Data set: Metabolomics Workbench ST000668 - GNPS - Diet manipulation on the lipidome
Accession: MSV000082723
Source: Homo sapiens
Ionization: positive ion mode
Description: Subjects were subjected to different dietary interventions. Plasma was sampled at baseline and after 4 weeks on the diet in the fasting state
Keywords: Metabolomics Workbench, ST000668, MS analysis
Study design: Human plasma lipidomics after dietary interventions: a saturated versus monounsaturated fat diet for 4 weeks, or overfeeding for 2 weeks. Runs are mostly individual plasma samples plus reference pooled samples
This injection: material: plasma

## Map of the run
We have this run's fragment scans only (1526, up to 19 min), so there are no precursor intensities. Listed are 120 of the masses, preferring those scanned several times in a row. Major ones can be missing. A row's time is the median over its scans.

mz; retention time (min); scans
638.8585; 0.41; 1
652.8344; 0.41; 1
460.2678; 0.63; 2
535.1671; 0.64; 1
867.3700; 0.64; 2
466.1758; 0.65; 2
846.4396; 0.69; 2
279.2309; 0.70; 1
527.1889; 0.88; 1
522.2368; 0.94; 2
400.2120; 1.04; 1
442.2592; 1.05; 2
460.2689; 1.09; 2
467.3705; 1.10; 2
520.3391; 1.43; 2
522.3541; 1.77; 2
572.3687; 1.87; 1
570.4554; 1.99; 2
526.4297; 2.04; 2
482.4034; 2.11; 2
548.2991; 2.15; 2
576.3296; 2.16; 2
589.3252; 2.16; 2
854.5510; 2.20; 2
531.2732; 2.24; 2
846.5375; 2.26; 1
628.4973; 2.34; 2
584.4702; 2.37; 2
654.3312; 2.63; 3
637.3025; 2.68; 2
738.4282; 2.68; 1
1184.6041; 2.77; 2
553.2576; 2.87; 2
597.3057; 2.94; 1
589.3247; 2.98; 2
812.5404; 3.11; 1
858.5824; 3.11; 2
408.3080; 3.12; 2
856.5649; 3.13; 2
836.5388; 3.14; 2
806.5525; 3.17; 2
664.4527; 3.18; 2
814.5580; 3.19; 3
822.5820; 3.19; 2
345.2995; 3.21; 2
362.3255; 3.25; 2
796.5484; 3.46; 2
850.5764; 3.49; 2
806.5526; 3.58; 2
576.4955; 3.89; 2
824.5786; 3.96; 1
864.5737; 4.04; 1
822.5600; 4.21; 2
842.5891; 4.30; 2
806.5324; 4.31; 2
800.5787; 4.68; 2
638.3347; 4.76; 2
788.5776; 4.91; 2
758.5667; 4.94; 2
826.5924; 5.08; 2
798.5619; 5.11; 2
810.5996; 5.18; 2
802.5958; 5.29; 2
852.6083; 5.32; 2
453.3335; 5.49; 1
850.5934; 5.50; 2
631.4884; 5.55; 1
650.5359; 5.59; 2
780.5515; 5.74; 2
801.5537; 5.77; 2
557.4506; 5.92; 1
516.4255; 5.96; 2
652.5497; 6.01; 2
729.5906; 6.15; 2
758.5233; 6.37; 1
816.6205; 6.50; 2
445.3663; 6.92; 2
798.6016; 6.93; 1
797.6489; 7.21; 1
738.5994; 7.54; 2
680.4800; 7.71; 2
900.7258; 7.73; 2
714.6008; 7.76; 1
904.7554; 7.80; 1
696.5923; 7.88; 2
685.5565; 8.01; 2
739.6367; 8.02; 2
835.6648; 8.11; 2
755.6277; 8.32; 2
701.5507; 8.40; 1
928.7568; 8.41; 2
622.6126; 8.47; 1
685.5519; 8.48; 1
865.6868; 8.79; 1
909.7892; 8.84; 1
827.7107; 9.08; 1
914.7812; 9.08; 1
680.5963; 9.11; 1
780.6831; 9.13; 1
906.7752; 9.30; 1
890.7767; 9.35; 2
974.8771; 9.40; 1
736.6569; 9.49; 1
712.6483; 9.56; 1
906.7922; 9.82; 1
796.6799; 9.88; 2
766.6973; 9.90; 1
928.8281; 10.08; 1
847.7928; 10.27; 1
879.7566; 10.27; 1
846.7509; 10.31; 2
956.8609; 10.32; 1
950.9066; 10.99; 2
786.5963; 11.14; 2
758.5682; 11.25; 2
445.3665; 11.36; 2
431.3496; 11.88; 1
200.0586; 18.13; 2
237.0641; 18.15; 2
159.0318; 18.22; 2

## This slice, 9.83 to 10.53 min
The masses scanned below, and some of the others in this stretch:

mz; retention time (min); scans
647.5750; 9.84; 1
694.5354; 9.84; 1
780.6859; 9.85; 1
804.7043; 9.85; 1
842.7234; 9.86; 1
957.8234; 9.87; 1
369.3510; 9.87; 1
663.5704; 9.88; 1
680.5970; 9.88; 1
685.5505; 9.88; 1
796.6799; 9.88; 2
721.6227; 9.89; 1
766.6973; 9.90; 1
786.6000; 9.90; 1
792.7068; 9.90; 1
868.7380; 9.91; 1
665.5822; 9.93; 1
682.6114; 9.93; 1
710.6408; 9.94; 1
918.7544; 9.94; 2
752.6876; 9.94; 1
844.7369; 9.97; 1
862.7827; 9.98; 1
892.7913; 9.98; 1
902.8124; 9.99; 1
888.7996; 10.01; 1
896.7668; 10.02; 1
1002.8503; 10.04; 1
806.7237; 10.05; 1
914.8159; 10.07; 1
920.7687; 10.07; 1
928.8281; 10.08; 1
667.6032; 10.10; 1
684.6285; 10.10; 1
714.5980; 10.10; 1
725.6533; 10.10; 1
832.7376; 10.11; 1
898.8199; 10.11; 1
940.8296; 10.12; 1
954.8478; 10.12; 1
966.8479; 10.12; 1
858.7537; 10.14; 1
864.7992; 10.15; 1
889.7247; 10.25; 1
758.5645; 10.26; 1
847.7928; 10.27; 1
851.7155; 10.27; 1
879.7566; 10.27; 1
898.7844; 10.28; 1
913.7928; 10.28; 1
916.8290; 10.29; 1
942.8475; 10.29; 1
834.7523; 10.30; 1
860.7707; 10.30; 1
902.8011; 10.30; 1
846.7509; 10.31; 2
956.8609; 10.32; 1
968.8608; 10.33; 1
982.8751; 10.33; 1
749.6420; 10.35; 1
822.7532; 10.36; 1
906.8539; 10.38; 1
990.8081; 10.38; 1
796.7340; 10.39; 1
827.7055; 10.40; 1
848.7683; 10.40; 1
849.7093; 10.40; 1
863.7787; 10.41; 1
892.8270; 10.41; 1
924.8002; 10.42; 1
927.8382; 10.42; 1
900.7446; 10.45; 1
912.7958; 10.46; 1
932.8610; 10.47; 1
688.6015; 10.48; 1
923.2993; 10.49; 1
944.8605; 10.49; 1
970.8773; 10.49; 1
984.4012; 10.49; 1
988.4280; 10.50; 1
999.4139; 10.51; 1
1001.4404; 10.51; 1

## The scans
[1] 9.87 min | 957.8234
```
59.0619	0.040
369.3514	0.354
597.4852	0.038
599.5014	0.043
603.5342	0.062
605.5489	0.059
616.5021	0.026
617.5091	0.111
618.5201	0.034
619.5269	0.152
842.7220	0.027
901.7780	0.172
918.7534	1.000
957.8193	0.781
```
Ion formula probably C59H109N2O7+. Another ion of the same compound would help confirm this.

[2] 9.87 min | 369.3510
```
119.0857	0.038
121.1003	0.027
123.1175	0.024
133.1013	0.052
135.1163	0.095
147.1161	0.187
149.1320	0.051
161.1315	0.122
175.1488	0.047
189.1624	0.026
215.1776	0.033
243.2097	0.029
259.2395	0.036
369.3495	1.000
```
Ion formula C27H45+; adduct and structure open. Possibly formed in the source. Estimated probability 1.00.
Annotated peaks: 119.0857 C9H11+; 121.1003 C9H13+; 123.1175 C9H15+; 133.1013 C10H13+; 135.1163 C10H15+; 147.1161 C11H15+; 149.1320 C11H17+; 161.1315 C12H17+; 175.1488 C13H19+ (loss of C14H26); 189.1624 C14H21+ (loss of C13H24); 215.1776 C16H23+ (loss of C11H22); 243.2097 C18H27+ (loss of C9H18); 369.3495 precursor

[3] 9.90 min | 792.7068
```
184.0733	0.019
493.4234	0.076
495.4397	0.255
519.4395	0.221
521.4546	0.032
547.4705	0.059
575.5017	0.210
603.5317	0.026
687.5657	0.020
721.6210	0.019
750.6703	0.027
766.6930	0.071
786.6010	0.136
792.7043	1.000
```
Ion formula C49H94NO6+; adduct and structure open. Estimated probability 1.00.
Annotated peaks: 493.4234 C31H57O4+; 495.4397 C31H59O4+; 519.4395 C33H59O4+; 521.4546 C33H61O4+; 547.4705 C35H63O4+; 575.5017 C37H67O4+; 603.5317 C39H71O4+ (loss of C10H23NO2); 766.6930 C47H92NO6+ (loss of C2H2); 792.7043 precursor

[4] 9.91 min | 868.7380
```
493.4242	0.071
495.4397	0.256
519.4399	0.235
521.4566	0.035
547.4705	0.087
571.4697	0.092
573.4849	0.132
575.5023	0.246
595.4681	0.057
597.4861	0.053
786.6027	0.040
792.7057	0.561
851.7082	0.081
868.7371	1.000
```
Ion formula C55H98NO6+; adduct and structure open. Estimated probability 0.99.
Annotated peaks: 493.4242 C31H57O4+; 495.4397 C31H59O4+; 519.4399 C33H59O4+; 521.4566 C33H61O4+; 547.4705 C35H63O4+; 571.4697 C37H63O4+; 573.4849 C37H65O4+; 575.5023 C37H67O4+; 595.4681 C39H63O4+; 597.4861 C39H65O4+; 792.7057 C49H94NO6+ (loss of C6H4); 851.7082 C55H95O6+ (loss of NH3); 868.7371 precursor

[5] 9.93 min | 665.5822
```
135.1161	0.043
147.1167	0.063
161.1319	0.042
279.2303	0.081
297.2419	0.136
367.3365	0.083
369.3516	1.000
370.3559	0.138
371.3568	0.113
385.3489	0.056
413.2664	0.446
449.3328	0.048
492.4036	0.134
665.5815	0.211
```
Lipid CE 18:2;O (C45H76O3, [M+H]+); chains and positions are not fixed. Estimated probability 0.91.
Annotated peaks: 135.1161 C10H15+; 147.1167 C11H15+; 161.1319 C12H17+; 279.2303 C18H31O2+; 297.2419 C18H33O3+; 367.3365 C27H43+; 369.3516 C27H45+; 665.5815 precursor

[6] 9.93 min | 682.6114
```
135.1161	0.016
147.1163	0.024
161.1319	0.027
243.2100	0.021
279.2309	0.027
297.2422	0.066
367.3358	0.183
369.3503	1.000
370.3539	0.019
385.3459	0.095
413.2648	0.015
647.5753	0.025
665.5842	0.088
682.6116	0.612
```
Elutes with scan 5, and the two masses fit one molecule, C45H76O3, as [M+H]+ there and [M+NH4]+ here. That would make the ion C45H80NO3+.
Annotated peaks: 297.2422 C18H33O3+; 367.3358 C27H43+; 369.3503 C27H45+; 385.3459 C27H45O+; 665.5842 C45H77O3+ (loss of NH3); 682.6116 precursor

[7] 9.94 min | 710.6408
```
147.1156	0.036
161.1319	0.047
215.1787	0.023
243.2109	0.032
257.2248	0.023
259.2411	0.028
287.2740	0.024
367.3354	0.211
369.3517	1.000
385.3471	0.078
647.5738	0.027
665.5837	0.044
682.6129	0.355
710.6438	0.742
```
Ion formula C47H84NO3+; adduct and structure open. Estimated probability 0.91.
Annotated peaks: 161.1319 C12H17+; 367.3354 C27H43+; 369.3517 C27H45+; 385.3471 C27H45O+; 665.5837 C45H77O3+ (loss of C2H7N); 682.6129 C45H80NO3+ (loss of C2H4); 710.6438 precursor

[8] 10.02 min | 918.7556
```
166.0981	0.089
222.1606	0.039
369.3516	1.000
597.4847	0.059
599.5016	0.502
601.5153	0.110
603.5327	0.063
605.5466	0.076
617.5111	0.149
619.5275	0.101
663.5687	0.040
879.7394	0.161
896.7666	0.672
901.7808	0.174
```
Ion formula C57H101NNaO6+; adduct and structure open. Another ion of the same compound would help confirm this. Estimated probability 0.96.
Annotated peaks: 369.3516 C27H45+

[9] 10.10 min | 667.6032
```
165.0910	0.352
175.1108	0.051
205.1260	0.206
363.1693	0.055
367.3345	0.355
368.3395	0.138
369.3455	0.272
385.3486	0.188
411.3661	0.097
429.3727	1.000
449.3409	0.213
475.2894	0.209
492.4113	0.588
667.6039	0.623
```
Ion formula probably C45H79O3+. Another ion of the same compound would help confirm this.

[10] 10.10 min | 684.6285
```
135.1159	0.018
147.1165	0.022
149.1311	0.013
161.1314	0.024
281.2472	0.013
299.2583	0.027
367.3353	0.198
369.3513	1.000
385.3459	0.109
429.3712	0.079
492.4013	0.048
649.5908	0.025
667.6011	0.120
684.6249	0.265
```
Ion formula C45H82NO3+; adduct and structure open. Estimated probability 0.96.
Annotated peaks: 367.3353 C27H43+; 369.3513 C27H45+; 385.3459 C27H45O+; 429.3712 C29H49O2+; 667.6011 C45H79O3+ (loss of NH3); 684.6249 precursor

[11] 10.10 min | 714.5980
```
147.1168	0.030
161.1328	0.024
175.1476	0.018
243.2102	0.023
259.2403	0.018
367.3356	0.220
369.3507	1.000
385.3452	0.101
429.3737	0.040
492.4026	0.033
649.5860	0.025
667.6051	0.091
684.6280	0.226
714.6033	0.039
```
Ranked ion formulas (unconfirmed): C45H80NO5+, score 0.17. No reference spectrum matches.

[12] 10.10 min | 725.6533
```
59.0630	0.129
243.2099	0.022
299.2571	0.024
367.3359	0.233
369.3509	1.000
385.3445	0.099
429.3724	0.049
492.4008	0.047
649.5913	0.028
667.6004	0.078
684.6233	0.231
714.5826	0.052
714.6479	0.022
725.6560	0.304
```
Ion formula C47H85N2O3+; adduct and structure open. Another ion of the same compound would help confirm this. Estimated probability 0.91.
Annotated peaks: 367.3359 C27H43+; 369.3509 C27H45+; 385.3445 C27H45O+; 429.3724 C29H49O2+; 667.6004 C45H79O3+ (loss of C2H6N2); 684.6233 C45H82NO3+ (loss of C2H3N); 725.6560 precursor

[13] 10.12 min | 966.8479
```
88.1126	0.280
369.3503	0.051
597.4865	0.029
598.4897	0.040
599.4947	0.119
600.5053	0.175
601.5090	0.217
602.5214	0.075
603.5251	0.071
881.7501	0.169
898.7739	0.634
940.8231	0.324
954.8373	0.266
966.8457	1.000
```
Ion formula probably C62H112NO6+. This scan alone may not settle the call. Estimated probability 0.75.
Annotated peaks: 369.3503 C27H45+; 597.4865 C39H65O4+; 601.5090 C38H67NO4+•; 881.7501 C56H99NO6+•; 898.7739 C61H102O4+•; 966.8457 precursor

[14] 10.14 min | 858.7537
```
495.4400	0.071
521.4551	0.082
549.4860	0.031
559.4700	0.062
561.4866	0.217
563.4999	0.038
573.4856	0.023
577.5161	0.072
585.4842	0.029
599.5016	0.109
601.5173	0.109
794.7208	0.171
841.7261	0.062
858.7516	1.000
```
Ion formula C54H100NO6+; adduct and structure open. Estimated probability 1.00.
Annotated peaks: 495.4400 C31H59O4+; 521.4551 C33H61O4+; 549.4860 C35H65O4+; 559.4700 C36H63O4+; 561.4866 C36H65O4+; 563.4999 C36H67O4+; 573.4856 C37H65O4+; 577.5161 C37H69O4+; 585.4842 C38H65O4+; 599.5016 C39H67O4+; 601.5173 C39H69O4+; 794.7208 C49H96NO6+ (loss of C5H4); 841.7261 C54H97O6+ (loss of NH3); 858.7516 precursor

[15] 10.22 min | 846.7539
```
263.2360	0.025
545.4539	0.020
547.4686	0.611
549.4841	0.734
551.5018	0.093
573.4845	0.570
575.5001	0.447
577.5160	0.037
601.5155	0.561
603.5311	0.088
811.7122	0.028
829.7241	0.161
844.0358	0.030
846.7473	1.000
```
triacylglycerol; TG 50:3; C53H96O6; [M+NH4]+. Only the total of carbons and double bonds is known.
Annotated peaks: 547.4686 C35H63O4+; 549.4841 C35H65O4+; 551.5018 C35H67O4+; 573.4845 C37H65O4+; 575.5001 C37H67O4+; 577.5160 C37H69O4+; 601.5155 C39H69O4+; 603.5311 C39H71O4+; 829.7241 C53H97O6+ (loss of NH3); 846.7473 precursor

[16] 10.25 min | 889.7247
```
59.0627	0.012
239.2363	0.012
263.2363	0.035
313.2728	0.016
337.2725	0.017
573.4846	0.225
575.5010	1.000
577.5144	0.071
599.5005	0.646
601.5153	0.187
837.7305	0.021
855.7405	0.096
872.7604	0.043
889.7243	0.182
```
Ion formula probably C56H98NaO6+.

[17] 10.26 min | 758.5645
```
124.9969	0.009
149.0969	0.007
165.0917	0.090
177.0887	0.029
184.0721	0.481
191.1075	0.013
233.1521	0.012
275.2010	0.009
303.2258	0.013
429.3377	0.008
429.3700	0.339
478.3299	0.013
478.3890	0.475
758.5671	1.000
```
[M+H]+ of PC 34:2, C42H80NO8P (rule-based lipid annotation).
Annotated peaks: 165.0917 C10H13O2+; 184.0721 C5H15NO4P+; 429.3700 C29H49O2+; 478.3890 C29H52NO4+; 758.5671 precursor

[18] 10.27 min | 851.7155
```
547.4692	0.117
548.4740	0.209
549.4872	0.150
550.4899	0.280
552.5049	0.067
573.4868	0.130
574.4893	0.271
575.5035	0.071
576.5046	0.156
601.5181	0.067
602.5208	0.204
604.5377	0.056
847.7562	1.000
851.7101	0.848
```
Ion formula probably C53H96NaO6+. Estimated probability 0.69.

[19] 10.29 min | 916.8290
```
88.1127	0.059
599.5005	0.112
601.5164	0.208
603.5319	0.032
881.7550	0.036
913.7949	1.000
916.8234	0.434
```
Ion formula probably C58H110NO6+. Some main peaks are unassigned, so the spectrum may be mixed.

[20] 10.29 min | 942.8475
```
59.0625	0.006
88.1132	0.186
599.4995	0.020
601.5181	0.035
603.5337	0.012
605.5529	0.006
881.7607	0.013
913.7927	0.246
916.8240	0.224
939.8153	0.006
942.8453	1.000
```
Ion formula probably C60H112NO6+. This scan alone may not settle the call.

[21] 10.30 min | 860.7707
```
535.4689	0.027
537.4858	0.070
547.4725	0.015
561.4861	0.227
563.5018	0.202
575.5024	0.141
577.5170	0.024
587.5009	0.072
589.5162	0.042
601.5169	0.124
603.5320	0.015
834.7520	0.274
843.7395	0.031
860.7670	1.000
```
Ion formula C54H102NO6+; adduct and structure open. Estimated probability 1.00.
Annotated peaks: 535.4689 C34H63O4+; 537.4858 C34H65O4+; 547.4725 C35H63O4+; 561.4861 C36H65O4+; 563.5018 C36H67O4+; 575.5024 C37H67O4+; 577.5170 C37H69O4+; 587.5009 C38H67O4+; 589.5162 C38H69O4+; 601.5169 C39H69O4+; 603.5320 C39H71O4+; 834.7520 C52H100NO6+ (loss of C2H2); 843.7395 C54H99O6+ (loss of NH3); 860.7670 precursor

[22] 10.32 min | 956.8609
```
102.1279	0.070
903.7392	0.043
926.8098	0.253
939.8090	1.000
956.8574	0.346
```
Ion formula probably C61H114NO6+. Some main peaks are unassigned, so the spectrum may be mixed.

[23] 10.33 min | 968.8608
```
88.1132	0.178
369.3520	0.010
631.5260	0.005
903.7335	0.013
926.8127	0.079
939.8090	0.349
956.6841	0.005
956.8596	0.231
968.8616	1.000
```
Ion formula probably C62H114NO6+.

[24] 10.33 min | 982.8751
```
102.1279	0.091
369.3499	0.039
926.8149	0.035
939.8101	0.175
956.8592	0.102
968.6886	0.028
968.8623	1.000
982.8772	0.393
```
Ion formula probably C63H116NO6+. This scan alone may not settle the call. Estimated probability 0.84.
Annotated peaks: 956.8592 C61H114NO6+ (loss of C2H2); 968.8623 C62H114NO6+ (loss of CH2); 982.8772 precursor

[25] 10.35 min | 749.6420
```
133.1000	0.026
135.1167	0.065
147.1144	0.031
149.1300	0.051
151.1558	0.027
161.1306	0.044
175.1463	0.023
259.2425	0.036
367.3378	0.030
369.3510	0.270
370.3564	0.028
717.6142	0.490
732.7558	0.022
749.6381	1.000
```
Precursor loses CH4O to 717.6142. By mass alone: 135.1167 C10H15+. Formula: undetermined. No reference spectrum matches.

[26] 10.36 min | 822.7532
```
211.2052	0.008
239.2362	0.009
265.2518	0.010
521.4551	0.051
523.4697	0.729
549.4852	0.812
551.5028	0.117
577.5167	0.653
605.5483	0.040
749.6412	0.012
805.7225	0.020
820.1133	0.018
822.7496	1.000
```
Lipid: TG 48:1 (C51H96O6, [M+NH4]+). Only the total of carbons and double bonds is known.
Annotated peaks: 521.4551 C33H61O4+; 523.4697 C33H63O4+; 549.4852 C35H65O4+; 551.5028 C35H67O4+; 577.5167 C37H69O4+; 605.5483 C39H73O4+; 822.7496 precursor

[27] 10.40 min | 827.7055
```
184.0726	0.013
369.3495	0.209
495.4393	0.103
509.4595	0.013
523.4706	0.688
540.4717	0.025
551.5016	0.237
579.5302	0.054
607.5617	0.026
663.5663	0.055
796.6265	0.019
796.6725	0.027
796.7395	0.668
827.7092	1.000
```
Elutes with scan 26, and the two masses fit one molecule, C51H96O6, as [M+NH4]+ there and [M+Na]+ here. The ion is then C51H96NaO6+.

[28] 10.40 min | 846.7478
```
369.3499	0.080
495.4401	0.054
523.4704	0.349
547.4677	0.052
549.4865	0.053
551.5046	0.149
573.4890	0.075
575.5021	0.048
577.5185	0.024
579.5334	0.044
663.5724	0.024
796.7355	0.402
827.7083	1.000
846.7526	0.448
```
Ion formula C53H100NO6+; adduct and structure open. This scan alone may not settle the call.

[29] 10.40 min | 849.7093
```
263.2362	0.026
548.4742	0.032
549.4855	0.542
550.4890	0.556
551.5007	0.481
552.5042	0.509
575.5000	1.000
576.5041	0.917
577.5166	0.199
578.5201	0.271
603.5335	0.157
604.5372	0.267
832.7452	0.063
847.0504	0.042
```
Ion formula probably C52H97O8+.
Annotated peaks: 549.4855 C35H65O4+; 551.5007 C35H67O4+; 575.5000 C37H67O4+; 577.5166 C37H69O4+; 603.5335 C39H71O4+; 604.5372 C39H72O4+•

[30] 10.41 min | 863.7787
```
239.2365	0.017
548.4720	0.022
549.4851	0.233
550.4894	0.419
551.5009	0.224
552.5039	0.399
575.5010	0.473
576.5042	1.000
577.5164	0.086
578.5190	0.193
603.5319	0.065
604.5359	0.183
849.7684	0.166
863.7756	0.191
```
Ion formula C53H103N2O6+; adduct and structure open. Another ion of the same compound would help confirm this. Estimated probability 0.95.
Annotated peaks: 551.5009 C35H67O4+; 849.7684 C52H101N2O6+ (loss of CH2); 863.7756 precursor

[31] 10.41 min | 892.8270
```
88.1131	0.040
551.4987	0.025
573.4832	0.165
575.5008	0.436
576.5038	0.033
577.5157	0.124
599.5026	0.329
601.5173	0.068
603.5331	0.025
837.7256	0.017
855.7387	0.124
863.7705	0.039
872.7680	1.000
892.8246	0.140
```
Ion formula C56H110NO6+; adduct and structure open. This scan alone may not settle the call. Some main peaks are unassigned, so the spectrum may be mixed.

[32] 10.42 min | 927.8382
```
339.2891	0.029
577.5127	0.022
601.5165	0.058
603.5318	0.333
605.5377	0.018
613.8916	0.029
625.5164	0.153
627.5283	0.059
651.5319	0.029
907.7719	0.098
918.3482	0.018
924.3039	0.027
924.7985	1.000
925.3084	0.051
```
Ion formula probably C60H111O6+. Some main peaks are unassigned, so the spectrum may be mixed.

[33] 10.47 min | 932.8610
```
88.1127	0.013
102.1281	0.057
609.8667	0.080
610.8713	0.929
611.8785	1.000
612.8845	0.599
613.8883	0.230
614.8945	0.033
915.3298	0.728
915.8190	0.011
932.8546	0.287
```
Ion formula probably C59H114NO6+. This scan alone may not settle the call. Some main peaks are unassigned, so the spectrum may be mixed.

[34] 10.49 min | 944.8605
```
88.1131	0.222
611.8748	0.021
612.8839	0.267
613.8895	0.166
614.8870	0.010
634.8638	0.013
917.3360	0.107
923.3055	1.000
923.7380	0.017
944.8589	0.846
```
Ion formula probably C60H114NO6+. Another ion of the same compound would help confirm this. Some main peaks are unassigned, so the spectrum may be mixed.

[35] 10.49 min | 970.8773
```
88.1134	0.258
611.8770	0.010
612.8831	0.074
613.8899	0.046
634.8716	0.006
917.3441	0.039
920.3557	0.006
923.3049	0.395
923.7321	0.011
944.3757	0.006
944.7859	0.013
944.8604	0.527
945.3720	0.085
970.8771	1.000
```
Ion formula probably C62H116NO6+. This scan alone may not settle the call.

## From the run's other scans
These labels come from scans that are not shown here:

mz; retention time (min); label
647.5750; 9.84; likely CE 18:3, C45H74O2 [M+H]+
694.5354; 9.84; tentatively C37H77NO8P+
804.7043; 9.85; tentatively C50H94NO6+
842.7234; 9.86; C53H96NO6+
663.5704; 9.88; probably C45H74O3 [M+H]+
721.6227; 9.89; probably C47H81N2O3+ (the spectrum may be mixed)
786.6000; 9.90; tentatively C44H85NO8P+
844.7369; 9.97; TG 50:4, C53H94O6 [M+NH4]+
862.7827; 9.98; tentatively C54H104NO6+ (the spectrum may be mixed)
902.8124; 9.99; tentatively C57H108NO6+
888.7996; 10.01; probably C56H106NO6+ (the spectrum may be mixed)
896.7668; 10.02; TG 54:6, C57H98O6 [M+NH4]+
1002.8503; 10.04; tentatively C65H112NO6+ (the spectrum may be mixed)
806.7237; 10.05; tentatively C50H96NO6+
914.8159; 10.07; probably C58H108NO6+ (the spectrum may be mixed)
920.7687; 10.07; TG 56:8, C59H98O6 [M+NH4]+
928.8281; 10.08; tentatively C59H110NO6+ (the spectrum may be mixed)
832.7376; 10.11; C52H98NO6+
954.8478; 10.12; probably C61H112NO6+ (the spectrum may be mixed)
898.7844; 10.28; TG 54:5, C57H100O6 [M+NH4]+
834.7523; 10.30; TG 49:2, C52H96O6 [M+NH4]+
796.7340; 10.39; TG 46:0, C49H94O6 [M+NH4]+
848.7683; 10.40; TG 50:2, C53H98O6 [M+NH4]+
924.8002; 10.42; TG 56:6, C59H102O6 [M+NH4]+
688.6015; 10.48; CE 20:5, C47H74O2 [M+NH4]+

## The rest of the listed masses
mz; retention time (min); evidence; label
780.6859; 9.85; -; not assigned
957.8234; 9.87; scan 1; tentatively C59H109N2O7+
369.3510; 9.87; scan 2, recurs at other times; C27H45+ (perhaps background, or a peak's tail)
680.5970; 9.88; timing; probably [M+NH4]+ of the molecule that gives 663.5704 (C45H74O3)
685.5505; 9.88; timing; probably [M+Na]+ of the molecule that gives 663.5704 (C45H74O3)
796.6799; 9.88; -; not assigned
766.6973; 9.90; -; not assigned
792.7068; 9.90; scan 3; C49H94NO6+
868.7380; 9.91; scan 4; C55H98NO6+
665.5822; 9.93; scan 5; CE 18:2;O, C45H76O3 [M+H]+
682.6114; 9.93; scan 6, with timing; probably [M+NH4]+ of the molecule that gives 665.5822 (CE 18:2;O)
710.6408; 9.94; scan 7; C47H84NO3+
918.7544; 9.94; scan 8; probably C57H101NNaO6+
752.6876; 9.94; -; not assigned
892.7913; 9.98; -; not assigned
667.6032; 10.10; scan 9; tentatively C45H79O3+
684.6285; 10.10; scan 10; C45H82NO3+
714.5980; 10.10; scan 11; not assigned
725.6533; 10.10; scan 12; probably C47H85N2O3+
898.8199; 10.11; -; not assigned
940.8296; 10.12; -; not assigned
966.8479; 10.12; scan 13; tentatively C62H112NO6+
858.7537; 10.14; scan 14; C54H100NO6+
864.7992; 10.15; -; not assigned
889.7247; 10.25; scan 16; tentatively C56H98NaO6+
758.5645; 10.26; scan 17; PC 34:2, C42H80NO8P [M+H]+
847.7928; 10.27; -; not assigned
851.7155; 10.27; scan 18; tentatively C53H96NaO6+
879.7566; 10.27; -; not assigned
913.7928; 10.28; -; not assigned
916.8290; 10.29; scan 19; tentatively C58H110NO6+ (the spectrum may be mixed)
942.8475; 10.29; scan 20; tentatively C60H112NO6+
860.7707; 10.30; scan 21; C54H102NO6+
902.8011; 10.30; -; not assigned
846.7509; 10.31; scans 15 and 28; TG 50:3, C53H96O6 [M+NH4]+
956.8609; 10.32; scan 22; tentatively C61H114NO6+ (the spectrum may be mixed)
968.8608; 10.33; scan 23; tentatively C62H114NO6+
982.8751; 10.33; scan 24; tentatively C63H116NO6+
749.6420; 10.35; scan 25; not assigned
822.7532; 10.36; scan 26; TG 48:1, C51H96O6 [M+NH4]+
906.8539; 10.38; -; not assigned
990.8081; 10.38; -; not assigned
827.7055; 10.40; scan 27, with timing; probably [M+Na]+ of the molecule that gives 822.7532 (TG 48:1)
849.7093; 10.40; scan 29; tentatively C52H97O8+
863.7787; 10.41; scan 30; probably C53H103N2O6+
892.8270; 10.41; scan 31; probably C56H110NO6+ (the spectrum may be mixed)
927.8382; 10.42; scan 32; tentatively C60H111O6+ (the spectrum may be mixed)
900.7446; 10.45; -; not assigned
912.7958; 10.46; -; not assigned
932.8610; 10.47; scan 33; tentatively C59H114NO6+ (the spectrum may be mixed)
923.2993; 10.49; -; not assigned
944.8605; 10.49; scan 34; tentatively C60H114NO6+ (the spectrum may be mixed)
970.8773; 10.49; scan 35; tentatively C62H116NO6+
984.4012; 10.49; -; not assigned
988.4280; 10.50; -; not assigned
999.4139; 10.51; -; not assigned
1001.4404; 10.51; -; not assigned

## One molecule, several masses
- At 9.88 min, 3 masses probably come from one molecule, C45H74O3: 663.5704 [M+H]+, 685.5505 [M+Na]+ and 680.5970 [M+NH4]+.
- At 9.93 min, 2 masses probably come from one molecule, CE 18:2;O (C45H76O3): 665.5822 [M+H]+ and 682.6114 [M+NH4]+.
- At 10.36 min, 2 masses probably come from one molecule, TG 48:1 (C51H96O6): 822.7532 [M+NH4]+ and 827.7055 [M+Na]+.